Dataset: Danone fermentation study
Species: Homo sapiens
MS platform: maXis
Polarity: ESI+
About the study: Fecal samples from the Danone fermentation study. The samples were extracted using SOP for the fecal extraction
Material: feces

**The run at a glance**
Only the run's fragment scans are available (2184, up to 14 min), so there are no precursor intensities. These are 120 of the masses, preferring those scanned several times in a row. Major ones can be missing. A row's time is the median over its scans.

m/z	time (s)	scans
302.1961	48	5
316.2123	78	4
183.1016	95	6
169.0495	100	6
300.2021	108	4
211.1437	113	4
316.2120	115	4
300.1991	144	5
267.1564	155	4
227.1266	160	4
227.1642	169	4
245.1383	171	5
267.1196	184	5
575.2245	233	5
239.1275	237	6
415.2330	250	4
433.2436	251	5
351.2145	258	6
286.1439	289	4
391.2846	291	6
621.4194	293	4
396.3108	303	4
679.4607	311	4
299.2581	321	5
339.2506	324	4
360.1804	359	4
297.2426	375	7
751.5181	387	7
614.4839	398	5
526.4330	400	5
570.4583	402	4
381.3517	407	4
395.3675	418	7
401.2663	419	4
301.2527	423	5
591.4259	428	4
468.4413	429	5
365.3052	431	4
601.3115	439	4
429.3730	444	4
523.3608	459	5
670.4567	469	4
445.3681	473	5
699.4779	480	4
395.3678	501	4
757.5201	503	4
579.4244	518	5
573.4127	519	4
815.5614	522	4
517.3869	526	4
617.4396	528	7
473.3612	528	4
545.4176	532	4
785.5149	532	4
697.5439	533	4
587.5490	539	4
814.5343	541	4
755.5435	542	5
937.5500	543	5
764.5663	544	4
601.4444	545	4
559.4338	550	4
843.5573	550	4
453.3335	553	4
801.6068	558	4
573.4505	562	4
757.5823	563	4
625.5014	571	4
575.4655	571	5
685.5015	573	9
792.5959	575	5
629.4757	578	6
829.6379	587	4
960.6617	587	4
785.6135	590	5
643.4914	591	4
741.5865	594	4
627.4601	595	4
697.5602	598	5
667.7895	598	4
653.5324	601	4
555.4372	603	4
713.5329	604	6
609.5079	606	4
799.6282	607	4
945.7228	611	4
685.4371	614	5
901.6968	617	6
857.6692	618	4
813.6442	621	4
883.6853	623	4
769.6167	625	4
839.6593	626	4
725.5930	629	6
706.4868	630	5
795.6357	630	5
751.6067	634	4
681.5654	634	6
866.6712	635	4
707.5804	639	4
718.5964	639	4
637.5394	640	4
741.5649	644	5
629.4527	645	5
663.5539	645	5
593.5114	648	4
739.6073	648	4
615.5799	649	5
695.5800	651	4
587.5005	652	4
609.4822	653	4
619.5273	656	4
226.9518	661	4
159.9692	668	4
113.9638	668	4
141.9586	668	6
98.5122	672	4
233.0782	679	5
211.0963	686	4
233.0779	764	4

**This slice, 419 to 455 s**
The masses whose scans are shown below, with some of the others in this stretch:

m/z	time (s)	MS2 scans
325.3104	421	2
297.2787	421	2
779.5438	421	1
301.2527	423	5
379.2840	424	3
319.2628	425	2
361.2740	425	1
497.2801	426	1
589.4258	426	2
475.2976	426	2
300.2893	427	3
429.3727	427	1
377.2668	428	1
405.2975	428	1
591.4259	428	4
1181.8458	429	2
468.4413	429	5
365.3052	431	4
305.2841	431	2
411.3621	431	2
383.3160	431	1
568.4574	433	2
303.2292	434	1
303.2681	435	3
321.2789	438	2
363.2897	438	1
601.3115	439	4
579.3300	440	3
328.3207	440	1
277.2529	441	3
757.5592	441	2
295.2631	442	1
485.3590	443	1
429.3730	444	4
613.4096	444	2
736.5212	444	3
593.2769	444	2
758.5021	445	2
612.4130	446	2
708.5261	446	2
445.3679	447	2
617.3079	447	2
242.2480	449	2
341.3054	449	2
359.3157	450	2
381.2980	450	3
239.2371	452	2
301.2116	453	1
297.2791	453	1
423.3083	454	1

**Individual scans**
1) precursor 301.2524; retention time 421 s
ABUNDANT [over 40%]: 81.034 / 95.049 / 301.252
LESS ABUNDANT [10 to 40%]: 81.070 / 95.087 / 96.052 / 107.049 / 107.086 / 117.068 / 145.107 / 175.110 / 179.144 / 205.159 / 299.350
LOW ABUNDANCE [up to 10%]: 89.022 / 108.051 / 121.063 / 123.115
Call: The ion is C21H33O+. (p = 0.99).
Assigned peaks: 301.252 C21H33O+ precursor; 205.159 C14H21O+ (C7H12 lost); 179.144 C12H19O+; 107.086 C8H11+; 107.049 C7H7O+; 95.049 C6H7O+; 81.070 C6H9+; 81.034 C5H5O+

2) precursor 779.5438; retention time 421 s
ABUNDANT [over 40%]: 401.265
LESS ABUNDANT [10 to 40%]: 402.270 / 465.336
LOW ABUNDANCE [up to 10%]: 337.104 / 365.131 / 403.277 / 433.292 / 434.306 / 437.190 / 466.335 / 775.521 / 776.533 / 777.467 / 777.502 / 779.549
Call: The ion is C46H76NaO8+. (p = 0.96).
Assigned peaks: 779.549 C46H76NaO8+ precursor; 401.265 C23H38NaO4+; 337.104 C18H18NaO5+

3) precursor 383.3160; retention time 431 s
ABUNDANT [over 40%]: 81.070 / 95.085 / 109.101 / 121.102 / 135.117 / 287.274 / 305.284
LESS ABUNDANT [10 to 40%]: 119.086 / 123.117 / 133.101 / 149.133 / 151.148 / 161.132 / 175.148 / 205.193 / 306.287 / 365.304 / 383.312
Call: Ion C23H43O4+, likely [M+H]+ of C23H42O4; structure open. (p = 0.93).
Assigned peaks: 383.312 C23H43O4+ precursor; 305.284 C21H37O+ (C2H6O3 lost); 287.274 C21H35+; 175.148 C13H19+; 161.132 C12H17+; 151.148 C11H19+; 149.133 C11H17+; 135.117 C10H15+; 133.101 C10H13+; 123.117 C9H15+; 121.102 C9H13+; 119.086 C9H11+; 109.101 C8H13+; 95.085 C7H11+; 81.070 C6H9+
Chance of each structure for C23H42O4 [M+H]+: 2,4-dihydroxyhenicosa-12,15-dienyl acetate, CCCCCC=CCC=CCCCCCCCC(O)CC(O)COC(C)=O, p=37%; not listed, p=63%

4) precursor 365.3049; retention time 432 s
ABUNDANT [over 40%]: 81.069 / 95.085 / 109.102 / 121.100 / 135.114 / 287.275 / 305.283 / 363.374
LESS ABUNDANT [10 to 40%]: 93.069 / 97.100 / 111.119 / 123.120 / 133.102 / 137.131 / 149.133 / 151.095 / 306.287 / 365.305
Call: Appears at about the same time as scan 3, and the two masses fit one molecule, C23H42O4, as [M+H]+ there and [M+H-H2O]+ here. That would make the ion C23H41O3+.

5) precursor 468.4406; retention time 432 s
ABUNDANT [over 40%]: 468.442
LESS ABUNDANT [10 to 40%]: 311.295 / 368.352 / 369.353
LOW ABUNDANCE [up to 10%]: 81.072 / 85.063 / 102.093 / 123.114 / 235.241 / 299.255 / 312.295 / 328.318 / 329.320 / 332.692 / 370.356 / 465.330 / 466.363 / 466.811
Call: Best ion formula, uncertain: C29H58NO3+. This spectrum alone may not be enough to confirm it. (p = 0.54).
Assigned peaks: 468.442 C29H58NO3+ precursor; 368.352 C23H46NO2+; 311.295 C20H39O2+

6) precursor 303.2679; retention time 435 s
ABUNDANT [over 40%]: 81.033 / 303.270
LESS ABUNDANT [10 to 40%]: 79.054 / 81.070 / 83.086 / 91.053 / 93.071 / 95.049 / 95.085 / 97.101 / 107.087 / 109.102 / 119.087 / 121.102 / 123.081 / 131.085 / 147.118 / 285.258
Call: The ion is C21H35O+. (p = 1.00).
Assigned peaks: 303.270 C21H35O+ precursor; 285.258 C21H33+ (H2O lost); 147.118 C11H15+; 131.085 C10H11+; 123.081 C8H11O+; 121.102 C9H13+; 97.101 C7H13+; 95.085 C7H11+; 95.049 C6H7O+; 93.071 C7H9+; 83.086 C6H11+; 81.070 C6H9+; 81.033 C5H5O+; 79.054 C6H7+
Chance of each structure for C21H34O [M+H]+: 2-[(8Z,11Z)-heptadeca-8,11-dienyl]furan, CCCCCC=CCC=CCCCCCCCc1ccco1, p=11%; not listed, p=89%

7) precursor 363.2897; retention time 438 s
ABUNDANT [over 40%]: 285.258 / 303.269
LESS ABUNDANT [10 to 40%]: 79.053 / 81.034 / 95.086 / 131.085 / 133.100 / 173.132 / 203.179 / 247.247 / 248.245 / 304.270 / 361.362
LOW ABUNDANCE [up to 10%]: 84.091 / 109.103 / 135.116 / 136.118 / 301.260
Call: The ion is C23H39O3+. (p = 0.96).
Assigned peaks: 303.269 C21H35O+ (C2H4O2 lost); 285.258 C21H33+ (C2H6O3 lost); 203.179 C15H23+; 173.132 C13H17+; 131.085 C10H11+; 95.086 C7H11+; 81.034 C5H5O+
Chance of each structure for C23H38O3 [M+H]+: CC(=O)OCCC1(O)CCC2C3CCC4CCCCC4(C)C3CCC21C, p=9%; C=CC1(C)C(O)CCC2C3(C)CCC(OC(C)=O)C(C)(C)C3CCC21C, p=4%; CC(=O)OC1CCC2(C)C(CCC3C4CCC(CCO)C4(C)CCC32)C1, p=4%; not listed, p=83%

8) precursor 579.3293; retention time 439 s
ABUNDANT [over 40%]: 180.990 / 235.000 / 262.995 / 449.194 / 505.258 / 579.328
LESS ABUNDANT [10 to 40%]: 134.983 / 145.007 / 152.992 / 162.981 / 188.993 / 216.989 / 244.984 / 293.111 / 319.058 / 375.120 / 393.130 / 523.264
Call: Best ion formula, uncertain: C28H52O10P+. (p = 0.67).
Assigned peaks: 579.328 C28H52O10P+ precursor; 505.258 C24H42O9P+ (C4H10O lost); 449.194 C20H34O9P+; 262.995 C8H8O8P+; 235.000 C7H8O7P+; 216.989 C7H6O6P+; 180.990 C4H6O6P+

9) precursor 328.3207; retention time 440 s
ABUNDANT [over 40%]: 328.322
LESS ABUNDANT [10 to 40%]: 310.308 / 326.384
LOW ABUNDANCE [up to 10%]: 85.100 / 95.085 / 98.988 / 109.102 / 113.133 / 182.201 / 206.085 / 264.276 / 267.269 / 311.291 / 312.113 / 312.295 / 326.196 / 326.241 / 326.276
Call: The ion is C20H42NO2+.

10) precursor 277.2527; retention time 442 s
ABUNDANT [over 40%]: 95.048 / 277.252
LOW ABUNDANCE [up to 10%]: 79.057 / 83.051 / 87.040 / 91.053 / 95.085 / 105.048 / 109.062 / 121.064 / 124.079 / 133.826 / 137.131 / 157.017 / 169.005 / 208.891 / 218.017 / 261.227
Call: The ion is C19H33O+. A better scan would help confirm this.

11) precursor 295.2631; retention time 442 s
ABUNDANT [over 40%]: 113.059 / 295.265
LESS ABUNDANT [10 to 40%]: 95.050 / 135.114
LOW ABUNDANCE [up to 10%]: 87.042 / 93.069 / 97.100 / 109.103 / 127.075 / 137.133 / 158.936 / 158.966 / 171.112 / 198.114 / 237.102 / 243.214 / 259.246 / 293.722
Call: Best ion formula, uncertain: C19H35O2+. (p = 0.82).
Assigned peaks: 295.265 C19H35O2+ precursor; 137.133 C10H17+; 127.075 C7H11O2+; 113.059 C6H9O2+; 95.050 C6H7O+; 93.069 C7H9+
Chance of each structure for C19H34O2 [M+H]+: butan-2-yl (2E,4E)-3,7,11-trimethyldodeca-2,4-dienoate, CCC(C)OC(=O)C=C(C)C=CCC(C)CCCC(C)C, p=11%; tridecyl (2E,4E)-hexa-2,4-dienoate, CC=CC=CC(=O)OCCCCCCCCCCCCC, p=8%; tridecyl (E)-3-cyclopropylprop-2-enoate, CCCCCCCCCCCCCOC(=O)C=CC1CC1, p=8%; propan-2-yl 3,7,10,11-tetramethyldodeca-2,4-dienoate, CC(C=CCC(C)CCC(C)C(C)C)=CC(=O)OC(C)C, p=5%; [(2E)-3,7-dimethylocta-2,6-dienyl] nonanoate, CCCCCCCCC(=O)OCC=C(C)CCC=C(C)C, p=4%; not listed, p=64%

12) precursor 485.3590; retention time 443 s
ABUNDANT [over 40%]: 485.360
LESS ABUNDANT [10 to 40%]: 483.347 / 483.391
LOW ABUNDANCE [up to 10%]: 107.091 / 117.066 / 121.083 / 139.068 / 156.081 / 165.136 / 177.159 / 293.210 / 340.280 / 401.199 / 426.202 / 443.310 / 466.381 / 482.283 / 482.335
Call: Best ion formula, uncertain: C29H50NaO4+. This ion alone may not settle the call.

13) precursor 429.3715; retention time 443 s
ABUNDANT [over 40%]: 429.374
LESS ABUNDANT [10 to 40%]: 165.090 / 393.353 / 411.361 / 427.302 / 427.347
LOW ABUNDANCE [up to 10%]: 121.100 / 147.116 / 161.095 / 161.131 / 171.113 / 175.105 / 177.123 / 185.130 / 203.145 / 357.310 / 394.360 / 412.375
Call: The ion is C29H49O2+. A better scan would help confirm this.

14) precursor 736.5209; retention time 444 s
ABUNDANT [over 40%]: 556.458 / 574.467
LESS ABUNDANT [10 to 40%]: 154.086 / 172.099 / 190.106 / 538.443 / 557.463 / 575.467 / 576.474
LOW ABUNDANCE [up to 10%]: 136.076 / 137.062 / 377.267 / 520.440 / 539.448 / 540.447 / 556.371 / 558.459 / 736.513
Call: Neutral losses: C6H10O5 to 574.467, C6H12O6 to 556.458. By mass alone: 136.076 C8H10NO+.

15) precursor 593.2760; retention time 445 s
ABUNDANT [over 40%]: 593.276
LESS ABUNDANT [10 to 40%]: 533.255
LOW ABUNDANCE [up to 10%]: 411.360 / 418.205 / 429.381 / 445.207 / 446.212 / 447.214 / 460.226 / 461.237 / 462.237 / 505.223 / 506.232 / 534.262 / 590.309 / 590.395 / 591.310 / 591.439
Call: Best ion formula, uncertain: C35H37N4O5+.

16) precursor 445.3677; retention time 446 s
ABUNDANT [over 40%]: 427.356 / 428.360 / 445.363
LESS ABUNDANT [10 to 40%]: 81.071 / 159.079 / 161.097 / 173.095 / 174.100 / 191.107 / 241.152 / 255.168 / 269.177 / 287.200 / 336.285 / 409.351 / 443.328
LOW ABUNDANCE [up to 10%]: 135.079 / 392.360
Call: Neutral losses: H2O to 427.356.

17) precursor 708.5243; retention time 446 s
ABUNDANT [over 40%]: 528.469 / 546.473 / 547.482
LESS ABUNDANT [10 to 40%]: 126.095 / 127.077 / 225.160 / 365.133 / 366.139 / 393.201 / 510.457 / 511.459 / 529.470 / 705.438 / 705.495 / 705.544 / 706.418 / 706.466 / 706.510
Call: Neutral losses: C6H10O5 to 546.473.

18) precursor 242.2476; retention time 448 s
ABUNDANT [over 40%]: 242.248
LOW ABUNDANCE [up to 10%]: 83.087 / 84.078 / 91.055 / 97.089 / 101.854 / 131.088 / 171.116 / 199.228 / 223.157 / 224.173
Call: Best ion formula, uncertain: C15H32NO+. A better scan would help confirm this.

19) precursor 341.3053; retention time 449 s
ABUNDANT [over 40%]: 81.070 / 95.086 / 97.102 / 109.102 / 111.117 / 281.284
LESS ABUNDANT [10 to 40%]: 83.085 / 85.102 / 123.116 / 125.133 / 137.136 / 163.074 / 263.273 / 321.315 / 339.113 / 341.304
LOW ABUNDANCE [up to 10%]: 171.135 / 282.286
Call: The ion is C21H41O3+. (p = 0.98).
Assigned peaks: 341.304 C21H41O3+ precursor; 281.284 C19H37O+ (C2H4O2 lost); 263.273 C19H35+ (C2H6O3 lost); 125.133 C9H17+; 123.116 C9H15+; 111.117 C8H15+; 109.102 C8H13+; 97.102 C7H13+; 95.086 C7H11+; 85.102 C6H13+; 83.085 C6H11+; 81.070 C6H9+

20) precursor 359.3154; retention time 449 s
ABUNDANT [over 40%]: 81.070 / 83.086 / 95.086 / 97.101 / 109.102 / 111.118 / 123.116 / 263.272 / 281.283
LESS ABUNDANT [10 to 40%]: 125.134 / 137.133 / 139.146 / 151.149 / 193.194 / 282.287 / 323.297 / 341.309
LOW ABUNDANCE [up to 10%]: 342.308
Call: Ion C21H43O4+, likely [M+H]+ of C21H42O4; structure open. (p = 0.99).
Assigned peaks: 151.149 C11H19+; 137.133 C10H17+; 123.116 C9H15+; 111.118 C8H15+; 109.102 C8H13+; 97.101 C7H13+; 95.086 C7H11+; 83.086 C6H11+; 81.070 C6H9+
Chance of each structure for C21H42O4 [M+H]+: CCCCCCCCCCCCCCCC(O)CC(O)COC(C)=O (in silico), p=15%; not listed, p=85%

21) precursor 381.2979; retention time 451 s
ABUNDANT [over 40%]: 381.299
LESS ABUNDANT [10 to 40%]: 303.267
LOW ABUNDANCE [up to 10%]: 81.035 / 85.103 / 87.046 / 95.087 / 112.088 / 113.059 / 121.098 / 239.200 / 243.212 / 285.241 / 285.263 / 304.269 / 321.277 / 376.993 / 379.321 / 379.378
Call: Appears at about the same time as scan 20, and together they fit one molecule, C21H42O4, as [M+H]+ there and [M+Na]+ here. That would make the ion C21H42NaO4+.
Assigned peaks: 381.299 C21H42NaO4+ precursor; 321.277 C19H38NaO2+ (C2H4O2 lost); 303.267 C19H36NaO+ (C2H6O3 lost); 239.200 C15H27O2+; 113.059 C6H9O2+

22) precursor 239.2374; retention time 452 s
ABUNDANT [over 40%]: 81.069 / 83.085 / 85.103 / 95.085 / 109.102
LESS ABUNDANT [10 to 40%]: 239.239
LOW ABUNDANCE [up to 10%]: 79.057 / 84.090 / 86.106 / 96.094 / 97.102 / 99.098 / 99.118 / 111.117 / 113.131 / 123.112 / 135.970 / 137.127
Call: Ion C16H31O+, likely [M+H-H2O]+ of C16H32O2; structure open. A better scan would help confirm this. (p = 0.84).
Assigned peaks: 239.239 C16H31O+ precursor; 111.117 C8H15+; 109.102 C8H13+; 95.085 C7H11+; 83.085 C6H11+; 81.069 C6H9+
Chance of each structure for C16H32O2 [M+H-H2O]+: Palmitic acid, CCCCCCCCCCCCCCCC(=O)O, p=42%; 2,3-dimethyltetradecanoic acid, CCCCCCCCCCCC(C)C(C)C(=O)O, p=3%; not listed, p=55%

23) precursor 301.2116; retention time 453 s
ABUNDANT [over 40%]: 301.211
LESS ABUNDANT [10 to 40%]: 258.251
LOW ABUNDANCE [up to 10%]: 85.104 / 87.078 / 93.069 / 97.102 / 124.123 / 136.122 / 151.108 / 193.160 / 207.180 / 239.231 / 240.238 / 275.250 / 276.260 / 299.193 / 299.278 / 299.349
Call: Appears at about the same time as scan 22, and the two masses fit one molecule, C16H32O2, as [M+H-H2O]+ there and [M+2Na-H]+ here. From this scan alone: By mass alone: 151.108 C5H15N2O3+.

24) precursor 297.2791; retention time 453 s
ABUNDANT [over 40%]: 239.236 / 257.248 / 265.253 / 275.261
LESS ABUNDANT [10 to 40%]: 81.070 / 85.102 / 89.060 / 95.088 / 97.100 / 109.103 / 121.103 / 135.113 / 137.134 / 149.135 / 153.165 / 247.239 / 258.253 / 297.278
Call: Best ion formula, uncertain: C19H37O2+.

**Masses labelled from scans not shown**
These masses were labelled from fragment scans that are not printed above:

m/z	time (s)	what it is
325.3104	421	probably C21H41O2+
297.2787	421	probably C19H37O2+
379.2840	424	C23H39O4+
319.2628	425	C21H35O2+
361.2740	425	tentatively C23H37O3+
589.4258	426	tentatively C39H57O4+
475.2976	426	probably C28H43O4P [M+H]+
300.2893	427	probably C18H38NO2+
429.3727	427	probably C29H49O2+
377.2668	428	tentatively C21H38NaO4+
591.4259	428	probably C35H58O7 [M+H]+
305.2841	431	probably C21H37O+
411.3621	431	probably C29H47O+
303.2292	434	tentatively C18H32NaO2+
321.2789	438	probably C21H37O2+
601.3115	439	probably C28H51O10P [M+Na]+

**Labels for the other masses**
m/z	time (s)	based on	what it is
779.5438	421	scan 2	C46H76NaO8+
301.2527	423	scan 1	C21H33O+
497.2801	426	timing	probably [M+Na]+ of the molecule that gives 475.2976 (C28H43O4P)
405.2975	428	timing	probably [M+Na]+ of the molecule that gives 383.3160 (C23H42O4)
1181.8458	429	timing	probably [2M+H]+ of the molecule that gives 591.4259 (C35H58O7)
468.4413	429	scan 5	tentatively C29H58NO3+
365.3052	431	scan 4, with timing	probably [M+H-H2O]+ of the molecule that gives 383.3160 (C23H42O4)
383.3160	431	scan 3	probably C23H42O4 [M+H]+
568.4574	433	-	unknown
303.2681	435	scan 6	C21H35O+
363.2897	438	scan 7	C23H39O3+
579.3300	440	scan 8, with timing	probably [M+H]+ of the molecule that gives 601.3115 (C28H51O10P)
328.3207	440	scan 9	probably C20H42NO2+
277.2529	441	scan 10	probably C19H33O+
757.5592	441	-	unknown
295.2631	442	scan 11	tentatively C19H35O2+
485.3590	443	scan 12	tentatively C29H50NaO4+
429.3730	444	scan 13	probably C29H49O2+
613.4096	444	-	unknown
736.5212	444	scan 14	unknown
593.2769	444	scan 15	tentatively C35H37N4O5+
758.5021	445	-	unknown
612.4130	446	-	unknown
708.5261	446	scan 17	unknown
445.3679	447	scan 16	unknown
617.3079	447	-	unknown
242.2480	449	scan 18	tentatively C15H32NO+
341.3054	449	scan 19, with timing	probably [M+H-H2O]+ of the molecule that gives 359.3157 (C21H42O4)
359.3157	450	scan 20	probably C21H42O4 [M+H]+
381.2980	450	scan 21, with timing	probably [M+Na]+ of the molecule that gives 359.3157 (C21H42O4)
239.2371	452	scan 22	probably C16H32O2 [M+H-H2O]+
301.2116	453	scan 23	unknown
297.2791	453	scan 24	tentatively C19H37O2+
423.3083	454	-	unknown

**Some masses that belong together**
- At 426 s, 2 masses probably come from one molecule, C28H43O4P: 475.2976 [M+H]+ and 497.2801 [M+Na]+.
- At 428 s, 2 masses probably come from one molecule, C35H58O7: 591.4259 [M+H]+ and 1181.8458 [2M+H]+.
- At 431 s, 3 masses probably come from one molecule, C23H42O4: 383.3160 [M+H]+, 405.2975 [M+Na]+ and 365.3052 [M+H-H2O]+.
- At 439 s, 2 masses probably come from one molecule, C28H51O10P: 601.3115 [M+Na]+ and 579.3300 [M+H]+.
- At 450 s, 3 masses probably come from one molecule, C21H42O4: 359.3157 [M+H]+, 381.2980 [M+Na]+ and 341.3054 [M+H-H2O]+.